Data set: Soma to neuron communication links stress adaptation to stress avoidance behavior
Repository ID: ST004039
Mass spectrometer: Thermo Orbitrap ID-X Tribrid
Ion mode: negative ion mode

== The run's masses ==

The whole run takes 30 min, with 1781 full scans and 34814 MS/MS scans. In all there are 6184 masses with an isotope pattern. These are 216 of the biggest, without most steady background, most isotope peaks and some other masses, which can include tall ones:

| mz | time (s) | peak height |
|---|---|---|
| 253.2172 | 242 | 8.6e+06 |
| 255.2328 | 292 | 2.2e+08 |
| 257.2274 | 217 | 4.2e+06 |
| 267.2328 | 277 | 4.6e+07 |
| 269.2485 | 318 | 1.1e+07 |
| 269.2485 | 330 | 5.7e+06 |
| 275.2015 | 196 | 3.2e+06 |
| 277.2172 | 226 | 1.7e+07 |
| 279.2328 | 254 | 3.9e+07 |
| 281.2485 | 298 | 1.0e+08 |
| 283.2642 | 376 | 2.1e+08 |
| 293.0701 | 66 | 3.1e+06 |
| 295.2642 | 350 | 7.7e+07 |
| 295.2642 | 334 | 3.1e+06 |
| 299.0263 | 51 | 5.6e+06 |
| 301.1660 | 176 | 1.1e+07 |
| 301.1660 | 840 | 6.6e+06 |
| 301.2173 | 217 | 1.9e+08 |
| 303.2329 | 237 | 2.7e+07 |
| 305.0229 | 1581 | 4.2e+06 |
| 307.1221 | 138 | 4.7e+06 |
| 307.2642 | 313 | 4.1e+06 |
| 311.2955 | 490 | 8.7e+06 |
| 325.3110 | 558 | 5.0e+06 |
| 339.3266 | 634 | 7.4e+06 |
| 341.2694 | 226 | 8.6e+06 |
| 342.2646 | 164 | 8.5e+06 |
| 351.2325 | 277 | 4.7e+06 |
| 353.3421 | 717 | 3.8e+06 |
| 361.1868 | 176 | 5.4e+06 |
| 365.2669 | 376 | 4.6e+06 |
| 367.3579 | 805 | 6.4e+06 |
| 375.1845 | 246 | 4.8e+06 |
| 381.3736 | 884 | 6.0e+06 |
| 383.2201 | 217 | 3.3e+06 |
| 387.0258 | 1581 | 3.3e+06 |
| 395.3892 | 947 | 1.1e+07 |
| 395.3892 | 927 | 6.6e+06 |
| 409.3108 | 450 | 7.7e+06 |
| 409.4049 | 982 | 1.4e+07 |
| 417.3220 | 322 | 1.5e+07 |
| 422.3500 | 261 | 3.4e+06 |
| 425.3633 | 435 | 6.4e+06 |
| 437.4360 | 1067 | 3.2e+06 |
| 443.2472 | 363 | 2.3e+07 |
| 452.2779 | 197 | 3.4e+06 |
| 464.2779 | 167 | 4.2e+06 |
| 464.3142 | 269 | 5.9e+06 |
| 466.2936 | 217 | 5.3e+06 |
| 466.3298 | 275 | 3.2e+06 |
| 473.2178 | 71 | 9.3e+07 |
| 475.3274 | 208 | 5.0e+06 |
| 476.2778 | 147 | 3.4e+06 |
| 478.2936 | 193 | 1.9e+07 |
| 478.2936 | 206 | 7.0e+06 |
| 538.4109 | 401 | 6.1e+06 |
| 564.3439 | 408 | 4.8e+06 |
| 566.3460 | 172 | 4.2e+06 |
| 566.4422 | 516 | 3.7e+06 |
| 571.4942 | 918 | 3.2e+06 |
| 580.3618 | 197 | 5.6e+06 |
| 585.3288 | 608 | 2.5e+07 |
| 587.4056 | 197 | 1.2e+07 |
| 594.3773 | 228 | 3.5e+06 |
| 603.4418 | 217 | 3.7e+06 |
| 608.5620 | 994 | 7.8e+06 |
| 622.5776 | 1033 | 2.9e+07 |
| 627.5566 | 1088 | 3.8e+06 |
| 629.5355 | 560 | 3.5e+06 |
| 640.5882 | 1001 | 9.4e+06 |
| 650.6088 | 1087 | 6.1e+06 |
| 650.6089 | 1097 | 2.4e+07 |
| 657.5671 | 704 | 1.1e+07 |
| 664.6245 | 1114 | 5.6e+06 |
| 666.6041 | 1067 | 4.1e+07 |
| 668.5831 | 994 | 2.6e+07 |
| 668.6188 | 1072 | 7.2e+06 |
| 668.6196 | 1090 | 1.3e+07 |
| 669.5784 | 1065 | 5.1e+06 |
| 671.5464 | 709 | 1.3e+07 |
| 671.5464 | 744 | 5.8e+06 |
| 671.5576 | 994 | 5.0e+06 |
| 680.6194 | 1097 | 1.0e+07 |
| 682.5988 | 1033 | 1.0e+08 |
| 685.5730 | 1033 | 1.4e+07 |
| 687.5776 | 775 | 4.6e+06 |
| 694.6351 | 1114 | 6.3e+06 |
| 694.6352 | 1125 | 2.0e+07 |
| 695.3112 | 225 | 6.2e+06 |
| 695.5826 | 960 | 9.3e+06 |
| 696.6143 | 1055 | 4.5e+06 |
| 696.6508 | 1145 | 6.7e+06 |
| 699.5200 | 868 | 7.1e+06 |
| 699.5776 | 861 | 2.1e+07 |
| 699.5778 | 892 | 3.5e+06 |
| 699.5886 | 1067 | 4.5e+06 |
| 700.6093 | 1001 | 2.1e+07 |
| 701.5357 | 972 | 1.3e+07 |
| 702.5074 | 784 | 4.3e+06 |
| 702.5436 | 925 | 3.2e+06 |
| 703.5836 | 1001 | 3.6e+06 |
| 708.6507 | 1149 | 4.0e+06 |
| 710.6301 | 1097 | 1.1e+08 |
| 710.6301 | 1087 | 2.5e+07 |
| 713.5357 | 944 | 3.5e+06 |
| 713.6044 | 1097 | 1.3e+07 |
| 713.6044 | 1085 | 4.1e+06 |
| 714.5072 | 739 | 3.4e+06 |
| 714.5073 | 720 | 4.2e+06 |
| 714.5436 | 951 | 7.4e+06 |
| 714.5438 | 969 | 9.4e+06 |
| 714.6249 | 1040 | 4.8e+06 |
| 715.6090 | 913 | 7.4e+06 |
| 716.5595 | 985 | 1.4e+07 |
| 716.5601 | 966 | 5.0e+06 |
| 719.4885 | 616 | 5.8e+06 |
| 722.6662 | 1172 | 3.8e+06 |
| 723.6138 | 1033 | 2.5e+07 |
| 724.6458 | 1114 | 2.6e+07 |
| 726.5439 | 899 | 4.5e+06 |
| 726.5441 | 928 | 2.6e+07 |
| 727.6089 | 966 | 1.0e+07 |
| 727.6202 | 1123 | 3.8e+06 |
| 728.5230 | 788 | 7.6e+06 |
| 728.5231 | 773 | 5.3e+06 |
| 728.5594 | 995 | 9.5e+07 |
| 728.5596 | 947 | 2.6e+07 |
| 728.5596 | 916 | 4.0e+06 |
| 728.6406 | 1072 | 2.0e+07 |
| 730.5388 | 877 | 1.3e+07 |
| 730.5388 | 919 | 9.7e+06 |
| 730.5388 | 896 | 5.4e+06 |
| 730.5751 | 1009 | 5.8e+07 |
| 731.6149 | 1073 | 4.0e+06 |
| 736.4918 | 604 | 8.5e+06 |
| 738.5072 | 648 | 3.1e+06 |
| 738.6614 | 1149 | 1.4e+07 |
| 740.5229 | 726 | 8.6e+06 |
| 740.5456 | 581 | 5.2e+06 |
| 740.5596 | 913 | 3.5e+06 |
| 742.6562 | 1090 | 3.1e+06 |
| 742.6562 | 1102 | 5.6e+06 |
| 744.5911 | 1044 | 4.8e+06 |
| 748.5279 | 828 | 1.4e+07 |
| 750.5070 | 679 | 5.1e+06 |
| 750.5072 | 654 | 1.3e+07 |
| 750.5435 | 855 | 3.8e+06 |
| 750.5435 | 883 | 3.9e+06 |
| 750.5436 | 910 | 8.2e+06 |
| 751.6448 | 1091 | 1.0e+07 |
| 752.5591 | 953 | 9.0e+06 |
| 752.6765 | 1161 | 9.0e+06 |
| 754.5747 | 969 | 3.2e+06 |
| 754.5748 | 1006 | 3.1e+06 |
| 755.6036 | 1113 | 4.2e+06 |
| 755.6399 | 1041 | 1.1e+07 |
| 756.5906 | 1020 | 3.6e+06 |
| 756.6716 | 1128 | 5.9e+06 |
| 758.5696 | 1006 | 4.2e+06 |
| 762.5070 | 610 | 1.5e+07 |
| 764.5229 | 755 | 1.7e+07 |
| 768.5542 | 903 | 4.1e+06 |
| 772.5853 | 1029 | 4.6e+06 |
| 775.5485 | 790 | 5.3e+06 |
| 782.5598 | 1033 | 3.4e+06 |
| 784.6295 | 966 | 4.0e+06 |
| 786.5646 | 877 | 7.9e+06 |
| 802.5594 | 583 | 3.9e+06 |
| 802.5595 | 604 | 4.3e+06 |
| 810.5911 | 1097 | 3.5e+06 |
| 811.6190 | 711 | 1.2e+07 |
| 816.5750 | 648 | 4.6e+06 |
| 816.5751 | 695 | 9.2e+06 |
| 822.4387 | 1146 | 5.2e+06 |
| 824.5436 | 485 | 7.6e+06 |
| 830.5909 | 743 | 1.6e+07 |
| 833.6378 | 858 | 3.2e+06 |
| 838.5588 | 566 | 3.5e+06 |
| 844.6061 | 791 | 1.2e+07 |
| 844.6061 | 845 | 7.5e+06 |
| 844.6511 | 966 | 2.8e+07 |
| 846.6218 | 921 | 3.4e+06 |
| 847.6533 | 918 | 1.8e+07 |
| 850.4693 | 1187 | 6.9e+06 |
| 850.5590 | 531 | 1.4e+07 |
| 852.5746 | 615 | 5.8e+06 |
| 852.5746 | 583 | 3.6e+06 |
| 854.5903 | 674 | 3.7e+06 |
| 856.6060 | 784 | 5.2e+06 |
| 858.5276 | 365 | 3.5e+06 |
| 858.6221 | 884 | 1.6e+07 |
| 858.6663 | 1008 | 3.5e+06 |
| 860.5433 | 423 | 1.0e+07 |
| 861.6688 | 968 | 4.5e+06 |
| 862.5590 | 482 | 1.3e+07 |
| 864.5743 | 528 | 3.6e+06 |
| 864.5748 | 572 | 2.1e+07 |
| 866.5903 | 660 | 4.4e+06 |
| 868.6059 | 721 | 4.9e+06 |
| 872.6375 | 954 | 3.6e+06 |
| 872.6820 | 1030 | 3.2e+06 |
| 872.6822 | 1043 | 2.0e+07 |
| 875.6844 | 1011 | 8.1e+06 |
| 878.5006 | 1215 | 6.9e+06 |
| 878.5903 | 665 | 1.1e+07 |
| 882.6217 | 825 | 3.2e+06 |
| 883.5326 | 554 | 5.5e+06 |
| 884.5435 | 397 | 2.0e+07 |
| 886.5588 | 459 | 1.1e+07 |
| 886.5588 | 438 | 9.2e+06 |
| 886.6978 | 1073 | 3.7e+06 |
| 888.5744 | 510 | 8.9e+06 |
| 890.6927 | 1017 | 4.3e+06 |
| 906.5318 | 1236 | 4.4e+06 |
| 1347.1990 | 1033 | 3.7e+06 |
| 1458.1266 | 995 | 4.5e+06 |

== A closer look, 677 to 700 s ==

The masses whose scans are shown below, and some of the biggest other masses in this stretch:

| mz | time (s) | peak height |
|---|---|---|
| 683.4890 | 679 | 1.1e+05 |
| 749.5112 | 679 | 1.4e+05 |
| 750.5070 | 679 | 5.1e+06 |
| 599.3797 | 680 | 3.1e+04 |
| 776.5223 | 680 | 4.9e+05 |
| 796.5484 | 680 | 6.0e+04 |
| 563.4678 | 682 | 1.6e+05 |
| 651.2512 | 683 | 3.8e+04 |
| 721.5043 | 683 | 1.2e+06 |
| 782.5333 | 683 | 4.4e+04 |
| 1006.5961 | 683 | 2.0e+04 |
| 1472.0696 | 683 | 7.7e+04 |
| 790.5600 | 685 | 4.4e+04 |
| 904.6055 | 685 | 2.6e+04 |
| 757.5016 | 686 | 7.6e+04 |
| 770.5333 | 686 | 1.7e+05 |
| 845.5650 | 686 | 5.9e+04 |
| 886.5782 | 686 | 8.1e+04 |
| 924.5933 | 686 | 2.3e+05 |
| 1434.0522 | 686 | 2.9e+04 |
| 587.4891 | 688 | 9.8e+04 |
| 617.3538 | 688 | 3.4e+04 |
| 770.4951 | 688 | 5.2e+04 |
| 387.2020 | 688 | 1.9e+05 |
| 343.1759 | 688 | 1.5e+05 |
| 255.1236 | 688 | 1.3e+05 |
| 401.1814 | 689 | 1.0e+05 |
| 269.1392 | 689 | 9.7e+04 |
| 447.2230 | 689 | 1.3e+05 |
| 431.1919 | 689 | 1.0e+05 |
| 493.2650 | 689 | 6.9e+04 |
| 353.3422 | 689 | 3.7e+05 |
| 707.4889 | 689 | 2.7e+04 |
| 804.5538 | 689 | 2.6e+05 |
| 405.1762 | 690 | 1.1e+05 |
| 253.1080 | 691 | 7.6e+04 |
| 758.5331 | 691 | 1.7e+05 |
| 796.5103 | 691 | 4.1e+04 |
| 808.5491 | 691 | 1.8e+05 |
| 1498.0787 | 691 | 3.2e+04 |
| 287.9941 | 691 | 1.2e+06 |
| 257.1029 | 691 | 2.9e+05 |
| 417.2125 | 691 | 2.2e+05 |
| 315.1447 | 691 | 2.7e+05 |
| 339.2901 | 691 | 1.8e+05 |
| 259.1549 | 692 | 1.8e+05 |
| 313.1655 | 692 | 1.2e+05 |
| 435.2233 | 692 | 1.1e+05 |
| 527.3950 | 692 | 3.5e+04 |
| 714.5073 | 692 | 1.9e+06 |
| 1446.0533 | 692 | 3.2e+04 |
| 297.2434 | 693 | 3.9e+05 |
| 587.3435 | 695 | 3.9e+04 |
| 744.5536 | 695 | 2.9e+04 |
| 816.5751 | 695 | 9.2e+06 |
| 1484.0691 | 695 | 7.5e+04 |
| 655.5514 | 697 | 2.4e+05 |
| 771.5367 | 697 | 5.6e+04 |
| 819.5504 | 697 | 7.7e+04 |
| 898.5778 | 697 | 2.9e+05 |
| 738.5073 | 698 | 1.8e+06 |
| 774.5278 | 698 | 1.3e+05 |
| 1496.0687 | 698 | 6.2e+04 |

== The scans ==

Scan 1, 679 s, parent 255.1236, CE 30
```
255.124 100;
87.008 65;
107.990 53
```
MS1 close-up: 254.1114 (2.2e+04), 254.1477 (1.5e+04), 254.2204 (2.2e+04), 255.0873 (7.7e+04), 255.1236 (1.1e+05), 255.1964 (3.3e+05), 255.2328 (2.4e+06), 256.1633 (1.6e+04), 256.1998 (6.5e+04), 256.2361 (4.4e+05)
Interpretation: Ion formula C13H19O5-; adduct and structure open. A better scan would help confirm this. The spectrum may be mixed.
Fragment ions:
  87.008 C3H3O3-
  255.124 C13H19O5- (precursor)
Candidates for C13H20O5 [M-H]-, with the chance of each:
  0.04 Tricladic acid A, C=C(C(=O)O)C(=CCCCCCC(C)O)C(=O)O
  0.04 Tricladic acid C, C=C(C(=O)O)C(=CCCCCCCCO)C(=O)O
  0.04 Tricladic acid B, C=C(C(=O)O)C(=CCCCCC(O)CC)C(=O)O
  0.88 other

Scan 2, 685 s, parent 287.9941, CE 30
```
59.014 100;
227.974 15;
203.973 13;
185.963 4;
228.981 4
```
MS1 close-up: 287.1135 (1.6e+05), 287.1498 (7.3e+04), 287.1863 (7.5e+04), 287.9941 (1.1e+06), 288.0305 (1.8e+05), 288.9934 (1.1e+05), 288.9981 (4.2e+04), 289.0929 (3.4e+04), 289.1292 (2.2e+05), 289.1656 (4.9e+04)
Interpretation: Formula candidates: C8H8N3O5P2- 0.69; C6H11NO8PS- 0.14. Top candidate: [M-H]- of C8H9N3O5P2. If C8H8N3O5P2-: fragment formulas: 227.974 C6H4N3O3P2-, 203.973 C4H4N3O3P2-, 59.014 C2H3O2-. Losses from the precursor: C2H4O2 to 227.974.

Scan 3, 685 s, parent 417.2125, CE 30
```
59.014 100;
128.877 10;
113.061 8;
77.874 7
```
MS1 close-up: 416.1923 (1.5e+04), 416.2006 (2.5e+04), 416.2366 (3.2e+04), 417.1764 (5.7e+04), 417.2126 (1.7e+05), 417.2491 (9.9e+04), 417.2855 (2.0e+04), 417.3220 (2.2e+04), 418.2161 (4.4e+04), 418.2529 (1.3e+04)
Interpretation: Tentative composition C20H33O9-. The spectrum may be mixed.
Fragment ions:
  59.014 C2H3O2-
  113.061 C6H9O2-

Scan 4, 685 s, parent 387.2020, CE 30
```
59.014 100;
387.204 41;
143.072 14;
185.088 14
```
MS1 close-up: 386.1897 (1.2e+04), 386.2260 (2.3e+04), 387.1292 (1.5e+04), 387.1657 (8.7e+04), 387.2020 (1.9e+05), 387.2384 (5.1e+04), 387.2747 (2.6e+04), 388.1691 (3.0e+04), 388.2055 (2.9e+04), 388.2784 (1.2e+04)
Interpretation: Tentative composition C19H31O8-.
Fragment ions:
  59.014 C2H3O2-
  387.204 C19H31O8- (precursor)

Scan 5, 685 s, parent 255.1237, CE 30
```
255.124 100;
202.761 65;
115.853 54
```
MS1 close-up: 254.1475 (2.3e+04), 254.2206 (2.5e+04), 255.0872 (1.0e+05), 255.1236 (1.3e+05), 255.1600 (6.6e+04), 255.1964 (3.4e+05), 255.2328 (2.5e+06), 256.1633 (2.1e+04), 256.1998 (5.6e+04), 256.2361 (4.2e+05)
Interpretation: Tentative composition C13H19O5-. A better scan would help confirm this. The spectrum may be mixed.

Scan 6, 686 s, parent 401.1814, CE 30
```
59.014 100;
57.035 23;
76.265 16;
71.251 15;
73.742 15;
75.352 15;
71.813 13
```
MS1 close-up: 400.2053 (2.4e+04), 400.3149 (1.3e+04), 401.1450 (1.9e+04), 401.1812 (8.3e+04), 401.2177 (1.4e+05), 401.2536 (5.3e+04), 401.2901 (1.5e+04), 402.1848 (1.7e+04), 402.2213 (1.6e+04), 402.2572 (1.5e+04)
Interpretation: Ion formula C19H29O9-; adduct and structure open. The spectrum may be mixed.
Fragment ions:
  57.035 C3H5O-
  59.014 C2H3O2-

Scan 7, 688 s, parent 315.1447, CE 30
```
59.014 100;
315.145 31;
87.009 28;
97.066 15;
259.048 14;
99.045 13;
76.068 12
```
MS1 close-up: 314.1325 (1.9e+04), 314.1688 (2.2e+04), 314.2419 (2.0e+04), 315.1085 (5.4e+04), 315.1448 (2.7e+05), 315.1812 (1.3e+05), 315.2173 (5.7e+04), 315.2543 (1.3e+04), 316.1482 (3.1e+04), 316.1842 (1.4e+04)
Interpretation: Tentative composition C15H23O7-.
Fragment ions:
  59.014 C2H3O2-
  87.009 C3H3O3-
  97.066 C6H9O-
  99.045 C5H7O2-
  315.145 C15H23O7- (precursor)

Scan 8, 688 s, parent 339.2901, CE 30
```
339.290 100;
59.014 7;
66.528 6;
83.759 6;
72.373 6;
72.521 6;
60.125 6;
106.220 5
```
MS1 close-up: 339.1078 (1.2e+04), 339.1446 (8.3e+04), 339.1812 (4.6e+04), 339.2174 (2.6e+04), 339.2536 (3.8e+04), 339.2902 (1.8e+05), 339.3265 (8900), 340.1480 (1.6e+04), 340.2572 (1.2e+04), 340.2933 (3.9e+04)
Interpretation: Tentative composition C21H39O3-. A better scan would help confirm this. The spectrum may be mixed.

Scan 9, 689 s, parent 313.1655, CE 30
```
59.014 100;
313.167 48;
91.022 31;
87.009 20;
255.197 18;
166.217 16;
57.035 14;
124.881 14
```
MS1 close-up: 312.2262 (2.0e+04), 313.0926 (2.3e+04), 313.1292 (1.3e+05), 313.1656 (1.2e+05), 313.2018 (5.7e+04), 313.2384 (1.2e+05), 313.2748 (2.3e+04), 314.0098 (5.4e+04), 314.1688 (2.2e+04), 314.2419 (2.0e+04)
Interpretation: Tentative composition C16H25O6-. A better scan would help confirm this. The spectrum may be mixed.
Fragment ions:
  57.035 C3H5O-
  59.014 C2H3O2-
  87.009 C3H3O3-
  313.167 C16H25O6- (precursor)

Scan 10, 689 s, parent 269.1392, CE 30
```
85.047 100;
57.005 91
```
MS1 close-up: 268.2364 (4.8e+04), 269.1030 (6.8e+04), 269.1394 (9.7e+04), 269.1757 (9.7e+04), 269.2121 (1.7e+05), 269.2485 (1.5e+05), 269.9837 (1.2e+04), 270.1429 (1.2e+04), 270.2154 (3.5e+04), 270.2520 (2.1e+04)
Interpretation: Tentative composition C14H21O5-. A better scan would help confirm this. The spectrum may be mixed.

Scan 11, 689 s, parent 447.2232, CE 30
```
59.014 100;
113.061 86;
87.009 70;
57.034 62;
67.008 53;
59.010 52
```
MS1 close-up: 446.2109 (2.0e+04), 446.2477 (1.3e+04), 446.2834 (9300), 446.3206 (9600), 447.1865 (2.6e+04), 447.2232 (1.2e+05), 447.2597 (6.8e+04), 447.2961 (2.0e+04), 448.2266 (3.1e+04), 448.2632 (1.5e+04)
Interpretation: Tentative composition C21H35O10-. A better scan would help confirm this.
Fragment ions:
  57.034 C3H5O-
  59.014 C2H3O2-
  87.009 C3H3O3-
  113.061 C6H9O2-

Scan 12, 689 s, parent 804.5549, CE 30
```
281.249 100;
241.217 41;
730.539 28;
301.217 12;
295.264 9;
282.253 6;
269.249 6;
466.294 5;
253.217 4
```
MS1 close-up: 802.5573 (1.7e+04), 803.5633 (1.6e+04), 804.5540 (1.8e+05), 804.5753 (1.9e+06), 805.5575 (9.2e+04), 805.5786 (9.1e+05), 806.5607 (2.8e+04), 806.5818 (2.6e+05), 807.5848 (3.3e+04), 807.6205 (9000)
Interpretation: Likely formula C46H80NO8P ([M-H]-, ion C46H79NO8P-). Likely class: Glycerophospholipids.
Fragment ions:
  241.217 C15H29O2-
  253.217 C16H29O2-
  269.249 C17H33O2-
  281.249 C18H33O2-
  295.264 C19H35O2-
  301.217 C20H29O2-
  466.294 C22H45NO7P-

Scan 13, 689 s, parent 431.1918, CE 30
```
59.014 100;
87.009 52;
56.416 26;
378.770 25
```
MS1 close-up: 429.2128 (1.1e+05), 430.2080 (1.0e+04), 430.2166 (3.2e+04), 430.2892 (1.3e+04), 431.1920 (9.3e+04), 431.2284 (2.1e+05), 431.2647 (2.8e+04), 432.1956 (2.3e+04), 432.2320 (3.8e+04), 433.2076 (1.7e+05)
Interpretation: Tentative composition C20H31O10-. The spectrum may be mixed.
Fragment ions:
  59.014 C2H3O2-
  87.009 C3H3O3-

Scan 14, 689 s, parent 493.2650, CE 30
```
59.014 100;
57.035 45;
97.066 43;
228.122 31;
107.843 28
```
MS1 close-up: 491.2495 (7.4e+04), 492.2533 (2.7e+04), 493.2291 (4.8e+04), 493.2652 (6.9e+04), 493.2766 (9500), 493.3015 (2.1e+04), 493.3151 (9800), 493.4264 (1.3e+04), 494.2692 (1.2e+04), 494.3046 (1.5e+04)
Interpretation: Tentative composition C23H41O11-. Another ion of the same compound would help confirm this. The spectrum may be mixed.
Fragment ions:
  57.035 C3H5O-
  59.014 C2H3O2-
  97.066 C6H9O-

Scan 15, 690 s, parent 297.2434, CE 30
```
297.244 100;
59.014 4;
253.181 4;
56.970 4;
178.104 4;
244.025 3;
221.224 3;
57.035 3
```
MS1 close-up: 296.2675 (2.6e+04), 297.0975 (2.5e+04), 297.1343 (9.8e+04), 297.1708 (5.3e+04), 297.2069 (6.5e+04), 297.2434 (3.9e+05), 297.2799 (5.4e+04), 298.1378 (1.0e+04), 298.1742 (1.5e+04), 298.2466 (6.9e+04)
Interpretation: Ion formula C18H33O3-; adduct and structure open.

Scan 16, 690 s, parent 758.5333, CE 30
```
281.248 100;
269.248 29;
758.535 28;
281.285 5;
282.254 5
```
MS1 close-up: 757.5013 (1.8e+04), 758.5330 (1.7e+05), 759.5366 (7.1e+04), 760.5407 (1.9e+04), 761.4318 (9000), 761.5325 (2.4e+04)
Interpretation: Tentative composition C41H77NO9P-. A better scan would help confirm this.
Fragment ions:
  269.248 C17H33O2-
  281.248 C18H33O2-
  281.285 C19H37O-
  758.535 C41H77NO9P- (precursor)

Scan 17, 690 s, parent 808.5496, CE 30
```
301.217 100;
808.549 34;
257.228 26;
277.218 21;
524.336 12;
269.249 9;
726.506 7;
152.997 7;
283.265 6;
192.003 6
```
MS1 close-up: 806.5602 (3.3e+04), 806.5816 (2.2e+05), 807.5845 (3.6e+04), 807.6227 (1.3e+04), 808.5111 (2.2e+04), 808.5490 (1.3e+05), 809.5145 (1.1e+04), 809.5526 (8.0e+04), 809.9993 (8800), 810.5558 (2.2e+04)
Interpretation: Likely the lipid PE 40:5;O (C45H80NO9P, [M-H]-).
Fragment ions:
  269.249 C17H33O2-
  277.218 C18H29O2-
  283.265 C18H35O2-
  301.217 C20H29O2-
  524.336 C25H51NO8P-
  726.506 C40H73NO8P- (loss of C5H6O)
  808.549 C45H79NO9P- (precursor)

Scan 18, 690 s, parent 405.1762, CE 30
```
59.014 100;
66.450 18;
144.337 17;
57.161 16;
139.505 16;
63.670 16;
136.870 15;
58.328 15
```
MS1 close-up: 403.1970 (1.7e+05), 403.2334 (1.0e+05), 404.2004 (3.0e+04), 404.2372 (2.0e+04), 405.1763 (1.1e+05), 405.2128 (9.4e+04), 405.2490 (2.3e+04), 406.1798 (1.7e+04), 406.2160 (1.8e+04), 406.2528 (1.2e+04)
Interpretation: Ion formula C18H29O10-; adduct and structure open. A better scan would help confirm this. Some main peaks are unassigned, so the spectrum may be mixed. The spectrum may be mixed.

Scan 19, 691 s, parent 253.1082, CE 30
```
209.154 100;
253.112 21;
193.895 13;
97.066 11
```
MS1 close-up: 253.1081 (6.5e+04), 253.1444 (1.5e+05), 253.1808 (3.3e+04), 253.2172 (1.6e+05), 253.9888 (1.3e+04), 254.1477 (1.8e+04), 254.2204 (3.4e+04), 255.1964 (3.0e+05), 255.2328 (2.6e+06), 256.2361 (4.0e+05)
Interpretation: Tentative composition C13H17O5-. Another ion of the same compound would help confirm this. The spectrum may be mixed.

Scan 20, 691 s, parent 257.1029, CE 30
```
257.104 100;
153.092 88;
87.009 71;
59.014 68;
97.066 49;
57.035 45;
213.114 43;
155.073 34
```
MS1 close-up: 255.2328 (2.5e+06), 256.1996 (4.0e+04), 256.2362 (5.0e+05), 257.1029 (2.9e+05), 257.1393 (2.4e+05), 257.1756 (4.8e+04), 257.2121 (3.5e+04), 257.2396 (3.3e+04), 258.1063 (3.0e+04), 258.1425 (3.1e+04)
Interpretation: Ion formula C12H17O6-; adduct and structure open.
Fragment ions:
  57.035 C3H5O-
  59.014 C2H3O2-
  87.009 C3H3O3-
  97.066 C6H9O-
  153.092 C9H13O2-
  213.114 C11H17O4- (loss of CO2)
  257.104 C12H17O6- (precursor)

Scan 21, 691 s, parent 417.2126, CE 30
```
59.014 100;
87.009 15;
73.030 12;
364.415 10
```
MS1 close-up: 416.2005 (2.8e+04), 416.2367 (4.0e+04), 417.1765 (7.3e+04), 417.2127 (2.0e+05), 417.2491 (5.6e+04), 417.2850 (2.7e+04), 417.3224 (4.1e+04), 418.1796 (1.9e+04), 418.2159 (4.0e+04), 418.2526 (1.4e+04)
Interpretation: Ion formula C20H33O9-; adduct and structure open.
Fragment ions:
  59.014 C2H3O2-
  73.030 C3H5O2-
  87.009 C3H3O3-

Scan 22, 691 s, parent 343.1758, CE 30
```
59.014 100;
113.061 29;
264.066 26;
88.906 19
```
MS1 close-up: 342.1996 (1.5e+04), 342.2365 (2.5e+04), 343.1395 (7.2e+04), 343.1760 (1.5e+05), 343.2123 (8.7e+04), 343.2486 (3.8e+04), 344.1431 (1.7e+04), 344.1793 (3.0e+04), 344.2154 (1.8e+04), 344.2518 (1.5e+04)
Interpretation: Ion formula C17H27O7-; adduct and structure open.
Fragment ions:
  59.014 C2H3O2-
  113.061 C6H9O2-

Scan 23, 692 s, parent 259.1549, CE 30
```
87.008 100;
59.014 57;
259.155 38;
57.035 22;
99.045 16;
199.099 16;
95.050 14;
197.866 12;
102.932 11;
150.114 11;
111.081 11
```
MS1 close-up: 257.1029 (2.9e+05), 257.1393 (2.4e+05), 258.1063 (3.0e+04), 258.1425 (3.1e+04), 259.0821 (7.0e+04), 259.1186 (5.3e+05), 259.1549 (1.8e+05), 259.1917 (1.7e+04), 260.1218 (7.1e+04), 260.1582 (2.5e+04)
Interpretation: Ion formula C13H23O5-; adduct and structure open.
Fragment ions:
  57.035 C3H5O-
  59.014 C2H3O2-
  87.008 C3H3O3-
  95.050 C6H7O-
  99.045 C5H7O2-
  111.081 C7H11O-
  259.155 C13H23O5- (precursor)

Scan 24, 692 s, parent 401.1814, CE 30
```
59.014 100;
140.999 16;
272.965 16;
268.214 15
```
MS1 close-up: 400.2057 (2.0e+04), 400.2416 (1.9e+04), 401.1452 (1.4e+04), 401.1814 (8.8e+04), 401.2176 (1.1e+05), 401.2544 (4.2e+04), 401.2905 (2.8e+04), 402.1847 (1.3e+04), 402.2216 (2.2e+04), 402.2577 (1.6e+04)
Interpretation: Ion formula C19H29O9-; adduct and structure open. A better scan would help confirm this. The spectrum may be mixed.
Fragment ions:
  59.014 C2H3O2-

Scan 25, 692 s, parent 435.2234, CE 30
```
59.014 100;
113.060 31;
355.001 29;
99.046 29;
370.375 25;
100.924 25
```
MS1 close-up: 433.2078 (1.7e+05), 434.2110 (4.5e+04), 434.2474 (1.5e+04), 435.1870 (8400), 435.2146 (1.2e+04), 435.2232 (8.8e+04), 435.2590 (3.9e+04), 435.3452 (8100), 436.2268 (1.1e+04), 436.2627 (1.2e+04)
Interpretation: Ion formula C20H35O10-; adduct and structure open. A better scan would help confirm this.
Fragment ions:
  59.014 C2H3O2-
  99.046 C5H7O2-
  113.060 C6H9O2-

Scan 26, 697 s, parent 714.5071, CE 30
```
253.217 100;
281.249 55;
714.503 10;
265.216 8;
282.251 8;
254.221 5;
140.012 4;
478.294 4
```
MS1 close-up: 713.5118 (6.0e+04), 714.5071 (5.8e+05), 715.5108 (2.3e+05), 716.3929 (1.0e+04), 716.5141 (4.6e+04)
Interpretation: The fragments point to phosphatidylethanolamine: PE 16:1_18:1, C39H74NO8P, [M-H]-. Chain lengths come from the fragments; sn-positions and double-bond positions are open.
Fragment ions:
  140.012 C2H7NO4P-
  253.217 C16H29O2-
  281.249 C18H33O2-
  478.294 C23H45NO7P-
  714.503 C39H73NO8P- (precursor)

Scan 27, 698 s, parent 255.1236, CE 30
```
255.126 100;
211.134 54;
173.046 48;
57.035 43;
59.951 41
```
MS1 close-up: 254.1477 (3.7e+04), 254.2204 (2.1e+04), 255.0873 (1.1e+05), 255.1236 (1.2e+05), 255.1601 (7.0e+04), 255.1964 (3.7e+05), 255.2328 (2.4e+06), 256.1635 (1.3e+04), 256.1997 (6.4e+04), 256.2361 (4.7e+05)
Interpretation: Ion formula C13H19O5-; adduct and structure open.
Fragment ions:
  57.035 C3H5O-
  173.046 C7H9O5- (loss of C6H10)
  211.134 C12H19O3- (loss of CO2)
  255.126 C13H19O5- (precursor)
Candidates for C13H20O5 [M-H]-, with the chance of each:
  0.30 Tricladic acid B, C=C(C(=O)O)C(=CCCCCC(O)CC)C(=O)O
  0.05 2-(7-oxabicyclo[4.1.0]heptan-3-ylmethyl)hexanedioic acid, O=C(O)CCCC(CC1CCC2OC2C1)C(=O)O
  0.04 Tricladic acid C, C=C(C(=O)O)C(=CCCCCCCCO)C(=O)O
  0.03 Tricladic acid A, C=C(C(=O)O)C(=CCCCCCC(C)O)C(=O)O
  0.58 other

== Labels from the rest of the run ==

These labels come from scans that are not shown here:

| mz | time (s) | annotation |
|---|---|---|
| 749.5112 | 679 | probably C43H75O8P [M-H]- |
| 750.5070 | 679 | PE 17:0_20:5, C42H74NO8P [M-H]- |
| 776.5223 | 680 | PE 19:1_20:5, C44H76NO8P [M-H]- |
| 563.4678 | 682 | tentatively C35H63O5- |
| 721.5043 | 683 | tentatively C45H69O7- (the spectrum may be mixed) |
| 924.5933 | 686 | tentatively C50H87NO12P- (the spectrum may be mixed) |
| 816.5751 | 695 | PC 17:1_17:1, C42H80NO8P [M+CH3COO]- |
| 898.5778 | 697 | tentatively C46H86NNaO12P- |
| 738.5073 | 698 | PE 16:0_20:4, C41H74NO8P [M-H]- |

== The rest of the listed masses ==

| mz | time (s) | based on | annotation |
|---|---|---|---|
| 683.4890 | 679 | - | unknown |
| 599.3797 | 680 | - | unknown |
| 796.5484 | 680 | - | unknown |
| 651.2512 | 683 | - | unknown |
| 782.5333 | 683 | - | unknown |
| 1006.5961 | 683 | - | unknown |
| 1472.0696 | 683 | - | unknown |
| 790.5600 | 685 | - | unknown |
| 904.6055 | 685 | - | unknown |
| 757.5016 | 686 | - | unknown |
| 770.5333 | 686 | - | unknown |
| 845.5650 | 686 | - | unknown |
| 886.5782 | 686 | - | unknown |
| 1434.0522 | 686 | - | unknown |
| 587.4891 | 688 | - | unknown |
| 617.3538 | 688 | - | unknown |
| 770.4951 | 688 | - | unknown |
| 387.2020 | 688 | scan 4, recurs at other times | tentatively C19H31O8- (perhaps background, or a peak's tail) |
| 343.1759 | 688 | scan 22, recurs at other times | C17H27O7- (perhaps background, or a peak's tail) |
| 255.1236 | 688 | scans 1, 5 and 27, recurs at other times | probably C13H19O5- (the spectrum may be mixed) (perhaps background, or a peak's tail) |
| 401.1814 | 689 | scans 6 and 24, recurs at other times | C19H29O9- (the spectrum may be mixed) (perhaps background, or a peak's tail) |
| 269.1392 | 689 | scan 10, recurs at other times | tentatively C14H21O5- (the spectrum may be mixed) (perhaps background, or a peak's tail) |
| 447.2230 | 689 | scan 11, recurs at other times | tentatively C21H35O10- (perhaps background, or a peak's tail) |
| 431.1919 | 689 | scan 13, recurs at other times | tentatively C20H31O10- (the spectrum may be mixed) (perhaps background, or a peak's tail) |
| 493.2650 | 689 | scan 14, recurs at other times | tentatively C23H41O11- (the spectrum may be mixed) (perhaps background, or a peak's tail) |
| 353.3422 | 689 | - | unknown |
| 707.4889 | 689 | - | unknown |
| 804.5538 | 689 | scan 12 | probably C46H80NO8P [M-H]- |
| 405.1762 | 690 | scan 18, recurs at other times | probably C18H29O10- (the spectrum may be mixed) (perhaps background, or a peak's tail) |
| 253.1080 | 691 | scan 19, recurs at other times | tentatively C13H17O5- (the spectrum may be mixed) (perhaps background, or a peak's tail) |
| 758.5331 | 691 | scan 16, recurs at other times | tentatively C41H77NO9P- (perhaps background, or a peak's tail) |
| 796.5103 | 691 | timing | probably [M-H+CH3COONa]- of the molecule that gives 714.5073 (PE 16:1_18:1) |
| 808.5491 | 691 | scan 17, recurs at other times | likely PE 40:5;O, C45H80NO9P [M-H]- (perhaps background, or a peak's tail) |
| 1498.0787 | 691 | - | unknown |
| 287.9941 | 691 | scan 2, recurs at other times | unknown (perhaps background, or a peak's tail) |
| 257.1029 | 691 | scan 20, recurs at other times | C12H17O6- (perhaps background, or a peak's tail) |
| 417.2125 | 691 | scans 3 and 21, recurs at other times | tentatively C20H33O9- (the spectrum may be mixed) (perhaps background, or a peak's tail) |
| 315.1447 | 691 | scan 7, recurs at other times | tentatively C15H23O7- (perhaps background, or a peak's tail) |
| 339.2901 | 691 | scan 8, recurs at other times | tentatively C21H39O3- (the spectrum may be mixed) (perhaps background, or a peak's tail) |
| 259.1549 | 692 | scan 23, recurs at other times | C13H23O5- (perhaps background, or a peak's tail) |
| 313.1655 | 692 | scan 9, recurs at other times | tentatively C16H25O6- (the spectrum may be mixed) (perhaps background, or a peak's tail) |
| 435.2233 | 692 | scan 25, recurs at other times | probably C20H35O10- (perhaps background, or a peak's tail) |
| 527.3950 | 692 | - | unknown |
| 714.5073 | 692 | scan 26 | PE 16:1_18:1, C39H74NO8P [M-H]- |
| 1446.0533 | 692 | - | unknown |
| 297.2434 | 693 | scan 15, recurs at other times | probably C18H33O3- (perhaps background, or a peak's tail) |
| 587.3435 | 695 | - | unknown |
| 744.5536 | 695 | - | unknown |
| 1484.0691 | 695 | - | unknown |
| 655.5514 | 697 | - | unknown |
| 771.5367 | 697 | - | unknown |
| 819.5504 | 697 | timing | probably [M+NO3]- of the molecule that gives 816.5751 (PC 17:1_17:1) |
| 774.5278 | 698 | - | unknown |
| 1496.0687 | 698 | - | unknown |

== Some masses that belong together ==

- At 692 s, 2 masses probably come from one molecule, PE 16:1_18:1 (C39H74NO8P): 714.5073 [M-H]- and 796.5103 [M-H+CH3COONa]-.
- At 695 s, 2 masses probably come from one molecule, PC 17:1_17:1 (C42H80NO8P): 816.5751 [M+CH3COO]- and 819.5504 [M+NO3]-.